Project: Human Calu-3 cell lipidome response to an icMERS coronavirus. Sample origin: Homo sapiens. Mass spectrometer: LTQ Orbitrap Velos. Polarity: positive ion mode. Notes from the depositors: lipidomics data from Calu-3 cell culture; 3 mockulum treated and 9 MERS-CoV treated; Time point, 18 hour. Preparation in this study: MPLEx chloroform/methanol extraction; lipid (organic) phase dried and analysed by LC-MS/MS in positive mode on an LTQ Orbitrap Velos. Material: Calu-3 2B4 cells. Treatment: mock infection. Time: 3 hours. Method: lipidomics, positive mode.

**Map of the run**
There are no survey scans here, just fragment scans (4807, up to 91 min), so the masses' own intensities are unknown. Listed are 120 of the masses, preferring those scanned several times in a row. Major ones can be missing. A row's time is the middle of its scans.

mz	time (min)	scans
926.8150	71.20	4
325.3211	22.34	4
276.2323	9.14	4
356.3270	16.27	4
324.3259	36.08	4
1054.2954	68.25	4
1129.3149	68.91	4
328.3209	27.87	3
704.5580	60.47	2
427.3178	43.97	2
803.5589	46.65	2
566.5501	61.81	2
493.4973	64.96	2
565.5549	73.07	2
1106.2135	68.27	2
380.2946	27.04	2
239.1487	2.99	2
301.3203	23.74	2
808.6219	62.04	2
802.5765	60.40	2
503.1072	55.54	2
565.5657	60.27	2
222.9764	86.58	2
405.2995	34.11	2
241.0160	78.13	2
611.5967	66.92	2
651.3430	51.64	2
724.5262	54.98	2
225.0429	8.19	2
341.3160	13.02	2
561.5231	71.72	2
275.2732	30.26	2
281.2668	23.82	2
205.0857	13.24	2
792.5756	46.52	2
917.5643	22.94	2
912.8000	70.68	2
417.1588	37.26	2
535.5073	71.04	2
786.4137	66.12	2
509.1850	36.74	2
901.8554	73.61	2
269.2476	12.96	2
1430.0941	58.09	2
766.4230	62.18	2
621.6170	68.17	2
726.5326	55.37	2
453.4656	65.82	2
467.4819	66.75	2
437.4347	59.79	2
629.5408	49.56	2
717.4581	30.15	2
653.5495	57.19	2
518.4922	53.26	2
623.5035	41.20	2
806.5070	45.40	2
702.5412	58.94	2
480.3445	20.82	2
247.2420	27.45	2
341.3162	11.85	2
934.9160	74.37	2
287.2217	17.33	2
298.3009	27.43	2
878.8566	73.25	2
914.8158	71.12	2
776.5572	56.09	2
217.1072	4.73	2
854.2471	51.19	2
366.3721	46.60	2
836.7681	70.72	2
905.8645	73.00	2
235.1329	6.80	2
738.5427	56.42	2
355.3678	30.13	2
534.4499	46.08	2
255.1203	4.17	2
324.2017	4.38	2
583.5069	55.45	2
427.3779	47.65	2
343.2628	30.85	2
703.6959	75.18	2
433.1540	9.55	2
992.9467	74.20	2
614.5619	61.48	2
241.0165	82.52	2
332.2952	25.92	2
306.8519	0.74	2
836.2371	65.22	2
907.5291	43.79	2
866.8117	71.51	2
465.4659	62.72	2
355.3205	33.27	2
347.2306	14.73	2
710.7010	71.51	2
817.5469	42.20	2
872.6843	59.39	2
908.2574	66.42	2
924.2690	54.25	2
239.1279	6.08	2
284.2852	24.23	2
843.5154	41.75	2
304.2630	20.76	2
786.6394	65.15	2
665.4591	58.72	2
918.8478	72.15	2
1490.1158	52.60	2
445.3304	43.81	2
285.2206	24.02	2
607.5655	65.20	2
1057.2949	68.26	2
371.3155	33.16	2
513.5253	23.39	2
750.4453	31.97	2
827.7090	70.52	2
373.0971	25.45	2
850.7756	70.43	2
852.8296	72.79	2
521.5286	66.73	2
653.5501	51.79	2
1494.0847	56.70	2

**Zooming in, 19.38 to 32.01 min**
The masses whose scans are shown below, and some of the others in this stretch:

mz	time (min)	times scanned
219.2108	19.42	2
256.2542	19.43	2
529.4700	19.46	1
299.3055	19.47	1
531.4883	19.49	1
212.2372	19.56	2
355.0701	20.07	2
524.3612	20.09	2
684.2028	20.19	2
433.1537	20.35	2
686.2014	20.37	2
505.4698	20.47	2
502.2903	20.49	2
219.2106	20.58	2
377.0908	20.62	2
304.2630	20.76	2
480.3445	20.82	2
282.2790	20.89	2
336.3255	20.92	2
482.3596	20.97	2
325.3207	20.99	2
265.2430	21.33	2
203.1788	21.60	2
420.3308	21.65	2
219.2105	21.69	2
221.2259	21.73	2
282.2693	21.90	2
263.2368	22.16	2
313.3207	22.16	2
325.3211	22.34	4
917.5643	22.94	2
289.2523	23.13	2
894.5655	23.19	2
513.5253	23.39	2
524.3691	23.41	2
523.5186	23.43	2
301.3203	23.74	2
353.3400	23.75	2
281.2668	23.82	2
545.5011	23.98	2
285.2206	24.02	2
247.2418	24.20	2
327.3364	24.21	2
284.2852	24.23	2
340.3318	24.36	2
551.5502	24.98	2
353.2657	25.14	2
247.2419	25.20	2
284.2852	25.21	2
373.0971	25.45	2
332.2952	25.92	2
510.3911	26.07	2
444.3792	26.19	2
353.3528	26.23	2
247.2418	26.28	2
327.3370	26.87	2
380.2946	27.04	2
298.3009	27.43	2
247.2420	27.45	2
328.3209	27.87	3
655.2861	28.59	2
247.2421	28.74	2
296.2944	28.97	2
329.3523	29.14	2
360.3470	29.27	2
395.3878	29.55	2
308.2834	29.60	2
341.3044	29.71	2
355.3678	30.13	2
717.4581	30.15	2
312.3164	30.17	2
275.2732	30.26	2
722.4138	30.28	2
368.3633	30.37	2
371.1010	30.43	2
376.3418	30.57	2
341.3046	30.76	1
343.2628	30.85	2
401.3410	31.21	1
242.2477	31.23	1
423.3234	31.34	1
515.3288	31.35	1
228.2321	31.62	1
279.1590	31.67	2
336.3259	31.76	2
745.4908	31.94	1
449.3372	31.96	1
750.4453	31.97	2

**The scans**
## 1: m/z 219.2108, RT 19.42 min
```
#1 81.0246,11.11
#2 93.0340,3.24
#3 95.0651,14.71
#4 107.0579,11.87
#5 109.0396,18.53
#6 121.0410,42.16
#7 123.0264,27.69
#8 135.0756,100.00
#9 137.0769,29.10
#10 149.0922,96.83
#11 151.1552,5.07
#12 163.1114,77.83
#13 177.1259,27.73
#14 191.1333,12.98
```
Composition C16H27+; not identified further. This scan alone may not settle the call. Much of the strong signal is not assigned to this ion.

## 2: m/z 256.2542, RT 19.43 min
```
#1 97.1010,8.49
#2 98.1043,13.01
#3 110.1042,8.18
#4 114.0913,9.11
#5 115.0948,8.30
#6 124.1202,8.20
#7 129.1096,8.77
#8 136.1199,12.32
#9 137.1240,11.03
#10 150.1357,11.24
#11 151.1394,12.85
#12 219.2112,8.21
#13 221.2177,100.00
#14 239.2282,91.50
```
Losses from the precursor: NH3 to 239.2282, H2O + NH3 to 221.2177.

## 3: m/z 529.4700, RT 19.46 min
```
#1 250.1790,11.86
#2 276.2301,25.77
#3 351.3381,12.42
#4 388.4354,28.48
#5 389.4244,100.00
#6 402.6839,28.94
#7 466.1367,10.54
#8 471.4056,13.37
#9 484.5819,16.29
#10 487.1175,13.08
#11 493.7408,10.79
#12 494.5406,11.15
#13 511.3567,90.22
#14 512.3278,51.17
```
Ion formula probably C32H62N2NaO2+. This ion alone may not settle the call.

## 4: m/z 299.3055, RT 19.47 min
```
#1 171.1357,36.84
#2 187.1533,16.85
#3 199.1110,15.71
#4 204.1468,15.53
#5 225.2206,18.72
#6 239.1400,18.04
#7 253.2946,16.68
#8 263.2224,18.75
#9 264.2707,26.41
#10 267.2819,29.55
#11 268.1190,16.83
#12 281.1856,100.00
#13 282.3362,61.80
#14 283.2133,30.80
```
Ion formula probably C18H39N2O+. This scan alone may not settle the call.

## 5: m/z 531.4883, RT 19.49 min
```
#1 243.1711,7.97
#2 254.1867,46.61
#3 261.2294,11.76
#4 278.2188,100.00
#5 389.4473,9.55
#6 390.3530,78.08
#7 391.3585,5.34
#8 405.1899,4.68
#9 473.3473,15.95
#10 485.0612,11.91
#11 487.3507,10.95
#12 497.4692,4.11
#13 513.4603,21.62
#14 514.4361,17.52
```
Ion formula probably C34H63N2O2+. This scan alone may not settle the call. Much of the strong signal is not assigned to this ion.

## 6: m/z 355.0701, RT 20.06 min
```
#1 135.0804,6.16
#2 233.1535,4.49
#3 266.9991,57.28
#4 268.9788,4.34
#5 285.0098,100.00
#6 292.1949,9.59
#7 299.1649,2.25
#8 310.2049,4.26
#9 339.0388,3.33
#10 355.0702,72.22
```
Likely siloxane background ion.

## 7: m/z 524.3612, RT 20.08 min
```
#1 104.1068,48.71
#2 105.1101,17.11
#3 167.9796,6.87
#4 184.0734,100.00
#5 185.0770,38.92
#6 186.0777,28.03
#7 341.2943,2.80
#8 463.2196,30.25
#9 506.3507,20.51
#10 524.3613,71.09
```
Ion formula probably C26H53NO7P+. The selected precursor is its M+2 isotope peak.

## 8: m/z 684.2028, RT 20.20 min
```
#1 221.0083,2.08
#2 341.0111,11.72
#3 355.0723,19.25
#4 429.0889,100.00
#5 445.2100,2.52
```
Likely siloxane background ion. This scan alone may not settle the call.

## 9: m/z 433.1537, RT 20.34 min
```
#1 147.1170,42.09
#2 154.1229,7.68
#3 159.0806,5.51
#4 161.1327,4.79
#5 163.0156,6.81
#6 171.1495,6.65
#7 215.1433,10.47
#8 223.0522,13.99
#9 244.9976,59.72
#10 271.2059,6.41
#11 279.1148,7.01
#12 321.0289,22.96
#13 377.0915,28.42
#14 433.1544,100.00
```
Losses from the precursor: C4H8 to 377.0915. By mass alone: 171.1495 C9H19N2O+, 161.1327 C12H17+, 154.1229 C9H16NO+, 147.1170 C11H15+.

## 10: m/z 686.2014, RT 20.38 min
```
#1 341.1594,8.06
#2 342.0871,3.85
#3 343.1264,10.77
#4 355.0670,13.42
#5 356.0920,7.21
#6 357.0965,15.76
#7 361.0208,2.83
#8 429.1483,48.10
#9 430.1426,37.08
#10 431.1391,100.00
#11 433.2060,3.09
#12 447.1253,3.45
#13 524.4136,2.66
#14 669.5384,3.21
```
Likely siloxane background ion. This scan alone may not settle the call.

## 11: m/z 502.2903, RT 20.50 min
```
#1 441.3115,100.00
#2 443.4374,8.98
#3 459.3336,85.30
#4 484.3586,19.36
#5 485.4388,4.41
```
Ion formula probably C23H46NNaO7P+. This scan alone may not settle the call. Much of the strong signal is not assigned to this ion.

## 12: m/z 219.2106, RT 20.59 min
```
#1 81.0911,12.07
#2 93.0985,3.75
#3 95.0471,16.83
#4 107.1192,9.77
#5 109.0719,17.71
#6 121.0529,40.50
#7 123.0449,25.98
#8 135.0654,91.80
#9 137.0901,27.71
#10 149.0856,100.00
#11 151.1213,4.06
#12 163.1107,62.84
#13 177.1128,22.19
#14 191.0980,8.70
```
Composition C16H27+; not identified further. This scan alone may not settle the call. Much of the strong signal is not assigned to this ion.

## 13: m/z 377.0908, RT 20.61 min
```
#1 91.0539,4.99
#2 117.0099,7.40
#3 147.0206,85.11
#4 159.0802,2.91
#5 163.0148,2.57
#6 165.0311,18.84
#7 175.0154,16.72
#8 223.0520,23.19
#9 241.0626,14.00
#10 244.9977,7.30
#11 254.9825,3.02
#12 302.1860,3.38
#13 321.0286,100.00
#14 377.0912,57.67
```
Likely metal adduct ion.

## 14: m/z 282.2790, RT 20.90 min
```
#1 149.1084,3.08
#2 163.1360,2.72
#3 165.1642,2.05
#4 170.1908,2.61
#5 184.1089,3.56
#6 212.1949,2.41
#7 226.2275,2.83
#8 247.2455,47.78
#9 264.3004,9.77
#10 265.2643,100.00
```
Composition C18H36NO+; not identified further. This scan alone may not settle the call.

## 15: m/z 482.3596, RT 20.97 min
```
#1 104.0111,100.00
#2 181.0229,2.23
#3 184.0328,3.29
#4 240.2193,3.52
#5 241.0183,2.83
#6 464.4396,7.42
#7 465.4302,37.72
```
Composition C24H53NO6P+; not identified further. This scan alone may not settle the call.

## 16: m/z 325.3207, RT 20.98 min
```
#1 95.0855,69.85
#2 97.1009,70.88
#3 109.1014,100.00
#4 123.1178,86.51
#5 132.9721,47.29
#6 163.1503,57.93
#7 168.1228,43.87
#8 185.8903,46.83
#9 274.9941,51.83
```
Ion formula probably C20H41N2O+. This scan alone may not settle the call.
Fragment ions: 95.0855: C7H11+; 97.1009: C7H13+; 109.1014: C8H13+; 123.1178: C9H15+

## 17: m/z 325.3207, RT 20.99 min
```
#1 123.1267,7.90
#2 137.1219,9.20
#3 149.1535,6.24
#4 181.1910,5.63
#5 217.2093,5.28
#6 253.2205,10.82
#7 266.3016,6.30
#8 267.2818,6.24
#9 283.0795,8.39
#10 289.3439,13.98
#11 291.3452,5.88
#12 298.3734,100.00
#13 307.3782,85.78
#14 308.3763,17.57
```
Composition C20H41N2O+; not identified further. This scan alone may not settle the call.

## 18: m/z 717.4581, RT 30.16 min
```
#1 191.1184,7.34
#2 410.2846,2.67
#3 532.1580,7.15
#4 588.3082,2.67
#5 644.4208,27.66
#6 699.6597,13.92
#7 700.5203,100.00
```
Ion formula probably C42H61N4O6+. This scan alone may not settle the call. Much of the strong signal is not assigned to this ion.

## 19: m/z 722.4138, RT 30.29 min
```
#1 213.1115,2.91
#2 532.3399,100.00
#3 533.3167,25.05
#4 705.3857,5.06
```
[M+Na]+ of C42H57N3O6; best candidate, uncertain: Antioxidant TH-1790, Cc1cc(C(C)(C)C)c(O)c(C)c1Cn1c(=O)n(Cc2c(C)cc(C(C)(C)C)c(O)c2C)c(=O)n(Cc2c(C)cc(C(C)(C)C)c(O)c2C)c1=O. Class: Benzene and substituted derivatives. This scan alone may not settle the call.
Structure candidates for C42H57N3O6 [M+Na]+, most likely first: 53% Antioxidant TH-1790, Cc1cc(C(C)(C)C)c(O)c(C)c1Cn1c(=O)n(Cc2c(C)cc(C(C)(C)C)c(O)c2C)c(=O)n(Cc2c(C)cc(C(C)(C)C)c(O)c2C)c1=O; 3% CCc1cc(Cn2c(=O)n(Cc3cc(CC)c(O)c(C(C)(C)C)c3)c(=O)n(Cc3cc(CC)c(O)c(C(C)(C)C)c3)c2=O)cc(C(C)(C)C)c1O; 3% CC(C)c1cc(Cn2c(=O)n(Cc3cc(C(C)C)c(O)c(C(C)C)c3)c(=O)n(Cc3cc(C(C)C)c(O)c(C(C)C)c3)c2=O)cc(C(C)C)c1O; 41% other
Fragment ions: 705.3857: C42H54N2NaO6+ (NH3 lost)

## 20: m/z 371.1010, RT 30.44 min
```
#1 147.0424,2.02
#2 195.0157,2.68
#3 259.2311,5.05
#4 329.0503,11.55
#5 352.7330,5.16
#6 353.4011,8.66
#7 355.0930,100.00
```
Likely siloxane background ion. This scan alone may not settle the call.

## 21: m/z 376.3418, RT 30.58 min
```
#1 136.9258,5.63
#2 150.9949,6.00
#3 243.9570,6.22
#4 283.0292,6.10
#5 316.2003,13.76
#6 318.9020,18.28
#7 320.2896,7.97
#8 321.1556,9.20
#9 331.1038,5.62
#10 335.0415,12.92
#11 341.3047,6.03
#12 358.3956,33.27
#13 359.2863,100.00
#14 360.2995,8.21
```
Ion formula probably C21H46NO4+. This scan alone may not settle the call.

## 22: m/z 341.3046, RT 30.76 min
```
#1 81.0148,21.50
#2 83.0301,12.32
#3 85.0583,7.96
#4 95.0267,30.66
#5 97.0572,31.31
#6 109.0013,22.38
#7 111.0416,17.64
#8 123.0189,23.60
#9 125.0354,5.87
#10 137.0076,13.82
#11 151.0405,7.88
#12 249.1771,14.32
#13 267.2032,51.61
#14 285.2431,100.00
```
Losses from the precursor: C4H8 to 285.2431. By mass alone: 123.0189 C5H3N2O2+.

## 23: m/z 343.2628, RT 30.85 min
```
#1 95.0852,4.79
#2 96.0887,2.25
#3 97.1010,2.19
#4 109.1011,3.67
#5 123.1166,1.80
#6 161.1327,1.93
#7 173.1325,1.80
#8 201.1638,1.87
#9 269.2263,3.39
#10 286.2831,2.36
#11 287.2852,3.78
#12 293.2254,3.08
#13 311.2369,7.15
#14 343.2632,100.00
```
Tentatively the lipid FA 22:6 methyl ester (C23H34O2, [M+H]+).
Fragment ions: 95.0852: C7H11+; 97.1010: C7H13+; 109.1011: C8H13+; 123.1166: C9H15+; 161.1327: C12H17+; 173.1325: C13H17+; 201.1638: C15H21+; 269.2263: C20H29+ (C3H6O2 lost); 293.2254: C22H29+; 311.2369: C22H31O+ (CH4O lost); 343.2632: precursor

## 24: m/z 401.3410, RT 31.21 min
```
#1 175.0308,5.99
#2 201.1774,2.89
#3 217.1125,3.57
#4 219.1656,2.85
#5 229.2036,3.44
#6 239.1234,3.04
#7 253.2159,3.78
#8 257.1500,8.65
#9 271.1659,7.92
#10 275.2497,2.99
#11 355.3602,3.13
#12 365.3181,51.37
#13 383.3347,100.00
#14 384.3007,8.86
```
Ion C27H45O2+, likely [M+H]+ of C27H44O2; structure open.

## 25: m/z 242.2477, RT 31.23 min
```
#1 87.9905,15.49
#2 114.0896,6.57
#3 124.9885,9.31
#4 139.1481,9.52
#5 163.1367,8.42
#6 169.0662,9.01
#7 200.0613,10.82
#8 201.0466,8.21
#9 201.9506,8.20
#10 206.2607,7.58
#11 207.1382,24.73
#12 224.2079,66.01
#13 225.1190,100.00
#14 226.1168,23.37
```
Ion formula probably C15H32NO+. This scan alone may not settle the call.

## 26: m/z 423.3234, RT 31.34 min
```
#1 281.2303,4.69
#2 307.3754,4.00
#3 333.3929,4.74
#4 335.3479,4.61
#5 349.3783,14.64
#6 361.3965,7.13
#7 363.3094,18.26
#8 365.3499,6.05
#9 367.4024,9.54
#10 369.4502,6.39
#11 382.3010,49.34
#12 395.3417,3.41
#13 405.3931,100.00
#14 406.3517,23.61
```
Composition C27H44NaO2+; not identified further. This ion alone may not settle the call.

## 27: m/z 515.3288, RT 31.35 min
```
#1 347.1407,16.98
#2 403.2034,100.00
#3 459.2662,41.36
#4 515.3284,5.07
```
Ion C31H48O4P+, likely [M+H]+ of C31H47O4P; structure open.
Fragment ions: 347.1407: C19H24O4P+; 403.2034: C23H32O4P+; 459.2662: C27H40O4P+ (C4H8 lost); 515.3284: precursor

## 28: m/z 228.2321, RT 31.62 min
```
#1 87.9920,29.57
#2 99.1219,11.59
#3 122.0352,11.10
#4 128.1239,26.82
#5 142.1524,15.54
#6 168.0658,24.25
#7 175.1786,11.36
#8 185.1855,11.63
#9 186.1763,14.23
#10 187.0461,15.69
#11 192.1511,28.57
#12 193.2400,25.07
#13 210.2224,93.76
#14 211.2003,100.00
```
Ion formula probably C14H30NO+.

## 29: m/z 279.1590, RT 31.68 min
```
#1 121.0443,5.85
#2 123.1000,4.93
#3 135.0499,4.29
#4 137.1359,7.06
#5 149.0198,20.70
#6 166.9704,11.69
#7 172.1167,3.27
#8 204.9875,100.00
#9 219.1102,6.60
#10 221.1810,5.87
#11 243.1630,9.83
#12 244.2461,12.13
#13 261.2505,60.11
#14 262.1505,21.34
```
Composition C16H23O4+; not identified further. This scan alone may not settle the call. Much of the strong signal is not assigned to this ion.

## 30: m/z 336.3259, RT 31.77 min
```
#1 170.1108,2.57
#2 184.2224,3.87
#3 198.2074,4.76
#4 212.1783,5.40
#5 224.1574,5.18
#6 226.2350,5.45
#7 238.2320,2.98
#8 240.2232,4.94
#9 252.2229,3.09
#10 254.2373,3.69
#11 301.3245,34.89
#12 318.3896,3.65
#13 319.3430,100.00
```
Composition C22H42NO+; not identified further. This scan alone may not settle the call. Much of the strong signal is not assigned to this ion.

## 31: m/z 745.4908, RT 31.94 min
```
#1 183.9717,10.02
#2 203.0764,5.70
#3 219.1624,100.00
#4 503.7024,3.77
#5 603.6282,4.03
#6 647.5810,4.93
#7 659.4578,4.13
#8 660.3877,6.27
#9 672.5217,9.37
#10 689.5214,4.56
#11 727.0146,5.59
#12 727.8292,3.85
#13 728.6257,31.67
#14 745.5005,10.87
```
Ion C44H65N4O6+, likely [M+NH4]+ of C44H61N3O6; structure open. This ion alone may not settle the call.
Fragment ions: 219.1624: C14H21NO+•

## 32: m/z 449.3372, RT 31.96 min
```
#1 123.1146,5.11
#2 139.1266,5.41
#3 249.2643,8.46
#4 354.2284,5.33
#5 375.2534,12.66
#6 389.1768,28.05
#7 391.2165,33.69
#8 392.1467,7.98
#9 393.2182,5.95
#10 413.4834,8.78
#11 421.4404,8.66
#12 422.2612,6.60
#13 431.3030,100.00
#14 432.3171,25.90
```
Ion formula probably C26H45N2O4+.
Fragment ions: 375.2534: C23H35O4+ (C3H10N2 lost); 431.3030: C26H41NO4+•

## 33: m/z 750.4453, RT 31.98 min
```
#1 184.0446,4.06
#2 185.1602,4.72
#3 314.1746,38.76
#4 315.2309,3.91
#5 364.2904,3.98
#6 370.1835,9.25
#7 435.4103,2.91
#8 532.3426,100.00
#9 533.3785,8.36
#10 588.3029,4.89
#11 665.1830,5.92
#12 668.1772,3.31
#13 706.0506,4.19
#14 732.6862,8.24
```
Appears at about the same time as scan 31, and the two masses fit one molecule, C44H61N3O6, as [M+NH4]+ there and [M+Na]+ here. That would make the ion C44H61N3NaO6+.
Structure candidates for C44H61N3O6 [M+Na]+, most likely first: 17% CC(C)(C)c1cc(Cn2c(=O)n(Cc3cc(C(C)(C)C)c(O)c(C(C)(C)C)c3)c(=O)n(Cc3cc(C(C)(C)C)c(O)c(C(C)(C)C)c3)c2=O)ccc1O; 83% other
Fragment ions: 314.1746: C19H24NO3+; 532.3426: C34H46NO4+; 533.3785: C39H49O+; 588.3029: C32H43N3NaO6+

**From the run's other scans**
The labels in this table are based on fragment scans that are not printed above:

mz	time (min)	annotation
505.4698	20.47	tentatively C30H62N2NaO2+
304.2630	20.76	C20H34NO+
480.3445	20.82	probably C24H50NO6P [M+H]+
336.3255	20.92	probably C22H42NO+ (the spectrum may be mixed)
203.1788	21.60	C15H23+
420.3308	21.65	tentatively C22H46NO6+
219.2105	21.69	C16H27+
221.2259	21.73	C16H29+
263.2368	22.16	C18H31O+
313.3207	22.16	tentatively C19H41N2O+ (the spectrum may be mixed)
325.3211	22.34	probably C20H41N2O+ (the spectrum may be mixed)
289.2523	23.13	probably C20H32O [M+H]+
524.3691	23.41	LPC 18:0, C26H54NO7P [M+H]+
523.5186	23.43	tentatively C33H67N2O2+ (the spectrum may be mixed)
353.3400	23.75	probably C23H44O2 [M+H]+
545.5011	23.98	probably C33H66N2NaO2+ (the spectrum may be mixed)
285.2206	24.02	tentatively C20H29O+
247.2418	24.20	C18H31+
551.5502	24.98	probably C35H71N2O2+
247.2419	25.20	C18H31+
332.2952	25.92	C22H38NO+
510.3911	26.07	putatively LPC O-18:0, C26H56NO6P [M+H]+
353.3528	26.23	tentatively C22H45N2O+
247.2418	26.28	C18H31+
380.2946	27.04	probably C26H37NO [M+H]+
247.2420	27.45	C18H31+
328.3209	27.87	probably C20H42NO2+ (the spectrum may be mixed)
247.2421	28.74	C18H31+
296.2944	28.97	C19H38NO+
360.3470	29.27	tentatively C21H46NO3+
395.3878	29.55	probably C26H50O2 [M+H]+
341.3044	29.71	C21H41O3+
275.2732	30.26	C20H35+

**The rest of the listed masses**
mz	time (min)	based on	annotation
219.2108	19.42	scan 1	probably C16H27+ (the spectrum may be mixed)
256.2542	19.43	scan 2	unassigned
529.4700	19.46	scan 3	tentatively C32H62N2NaO2+
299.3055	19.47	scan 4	tentatively C18H39N2O+
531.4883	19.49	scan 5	tentatively C34H63N2O2+ (the spectrum may be mixed)
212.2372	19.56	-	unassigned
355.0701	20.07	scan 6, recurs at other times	probably a siloxane background ion (perhaps background, or a peak's tail)
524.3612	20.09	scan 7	perhaps an isotope peak of C26H53NO7P+
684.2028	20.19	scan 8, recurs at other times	probably a siloxane background ion (perhaps background, or a peak's tail)
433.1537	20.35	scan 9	unassigned
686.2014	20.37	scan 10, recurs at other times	probably a siloxane background ion (perhaps background, or a peak's tail)
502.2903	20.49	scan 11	tentatively C23H46NNaO7P+ (the spectrum may be mixed)
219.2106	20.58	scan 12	probably C16H27+ (the spectrum may be mixed)
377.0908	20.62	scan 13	probably a metal adduct ion
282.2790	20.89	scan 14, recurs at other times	probably C18H36NO+ (perhaps background, or a peak's tail)
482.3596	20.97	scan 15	probably C24H53NO6P+
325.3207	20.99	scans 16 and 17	tentatively C20H41N2O+
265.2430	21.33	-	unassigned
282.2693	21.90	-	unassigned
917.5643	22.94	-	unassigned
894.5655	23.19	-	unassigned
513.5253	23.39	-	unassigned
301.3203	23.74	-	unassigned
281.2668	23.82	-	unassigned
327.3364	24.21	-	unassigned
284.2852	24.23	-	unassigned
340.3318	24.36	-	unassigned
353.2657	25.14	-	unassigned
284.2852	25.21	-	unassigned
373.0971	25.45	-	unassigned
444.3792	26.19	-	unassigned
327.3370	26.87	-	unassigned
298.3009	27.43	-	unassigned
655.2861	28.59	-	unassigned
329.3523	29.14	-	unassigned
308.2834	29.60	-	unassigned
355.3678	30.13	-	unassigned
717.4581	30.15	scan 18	tentatively C42H61N4O6+ (the spectrum may be mixed)
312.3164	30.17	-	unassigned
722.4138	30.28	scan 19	tentatively Antioxidant TH-1790, C42H57N3O6 [M+Na]+, usually a lab contaminant
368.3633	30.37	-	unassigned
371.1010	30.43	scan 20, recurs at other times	probably a siloxane background ion (perhaps background, or a peak's tail)
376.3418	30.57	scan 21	tentatively C21H46NO4+
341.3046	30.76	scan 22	unassigned
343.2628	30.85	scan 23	tentatively FA 22:6 methyl ester, C23H34O2 [M+H]+
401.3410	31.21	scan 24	probably C27H44O2 [M+H]+
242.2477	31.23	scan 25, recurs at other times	tentatively C15H32NO+ (perhaps background, or a peak's tail)
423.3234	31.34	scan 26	probably C27H44NaO2+
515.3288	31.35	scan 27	probably C31H47O4P [M+H]+
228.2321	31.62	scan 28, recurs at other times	tentatively C14H30NO+ (perhaps background, or a peak's tail)
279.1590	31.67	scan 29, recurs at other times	probably C16H23O4+ (the spectrum may be mixed) (perhaps background, or a peak's tail)
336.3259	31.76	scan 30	probably C22H42NO+ (the spectrum may be mixed)
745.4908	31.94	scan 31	probably C44H61N3O6 [M+NH4]+
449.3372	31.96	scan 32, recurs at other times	tentatively C26H45N2O4+ (perhaps background, or a peak's tail)
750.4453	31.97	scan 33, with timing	probably [M+Na]+ of the molecule that gives 745.4908 (C44H61N3O6)

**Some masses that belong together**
- At 31.94 min, 2 masses probably come from one molecule, C44H61N3O6: 745.4908 [M+NH4]+ and 750.4453 [M+Na]+.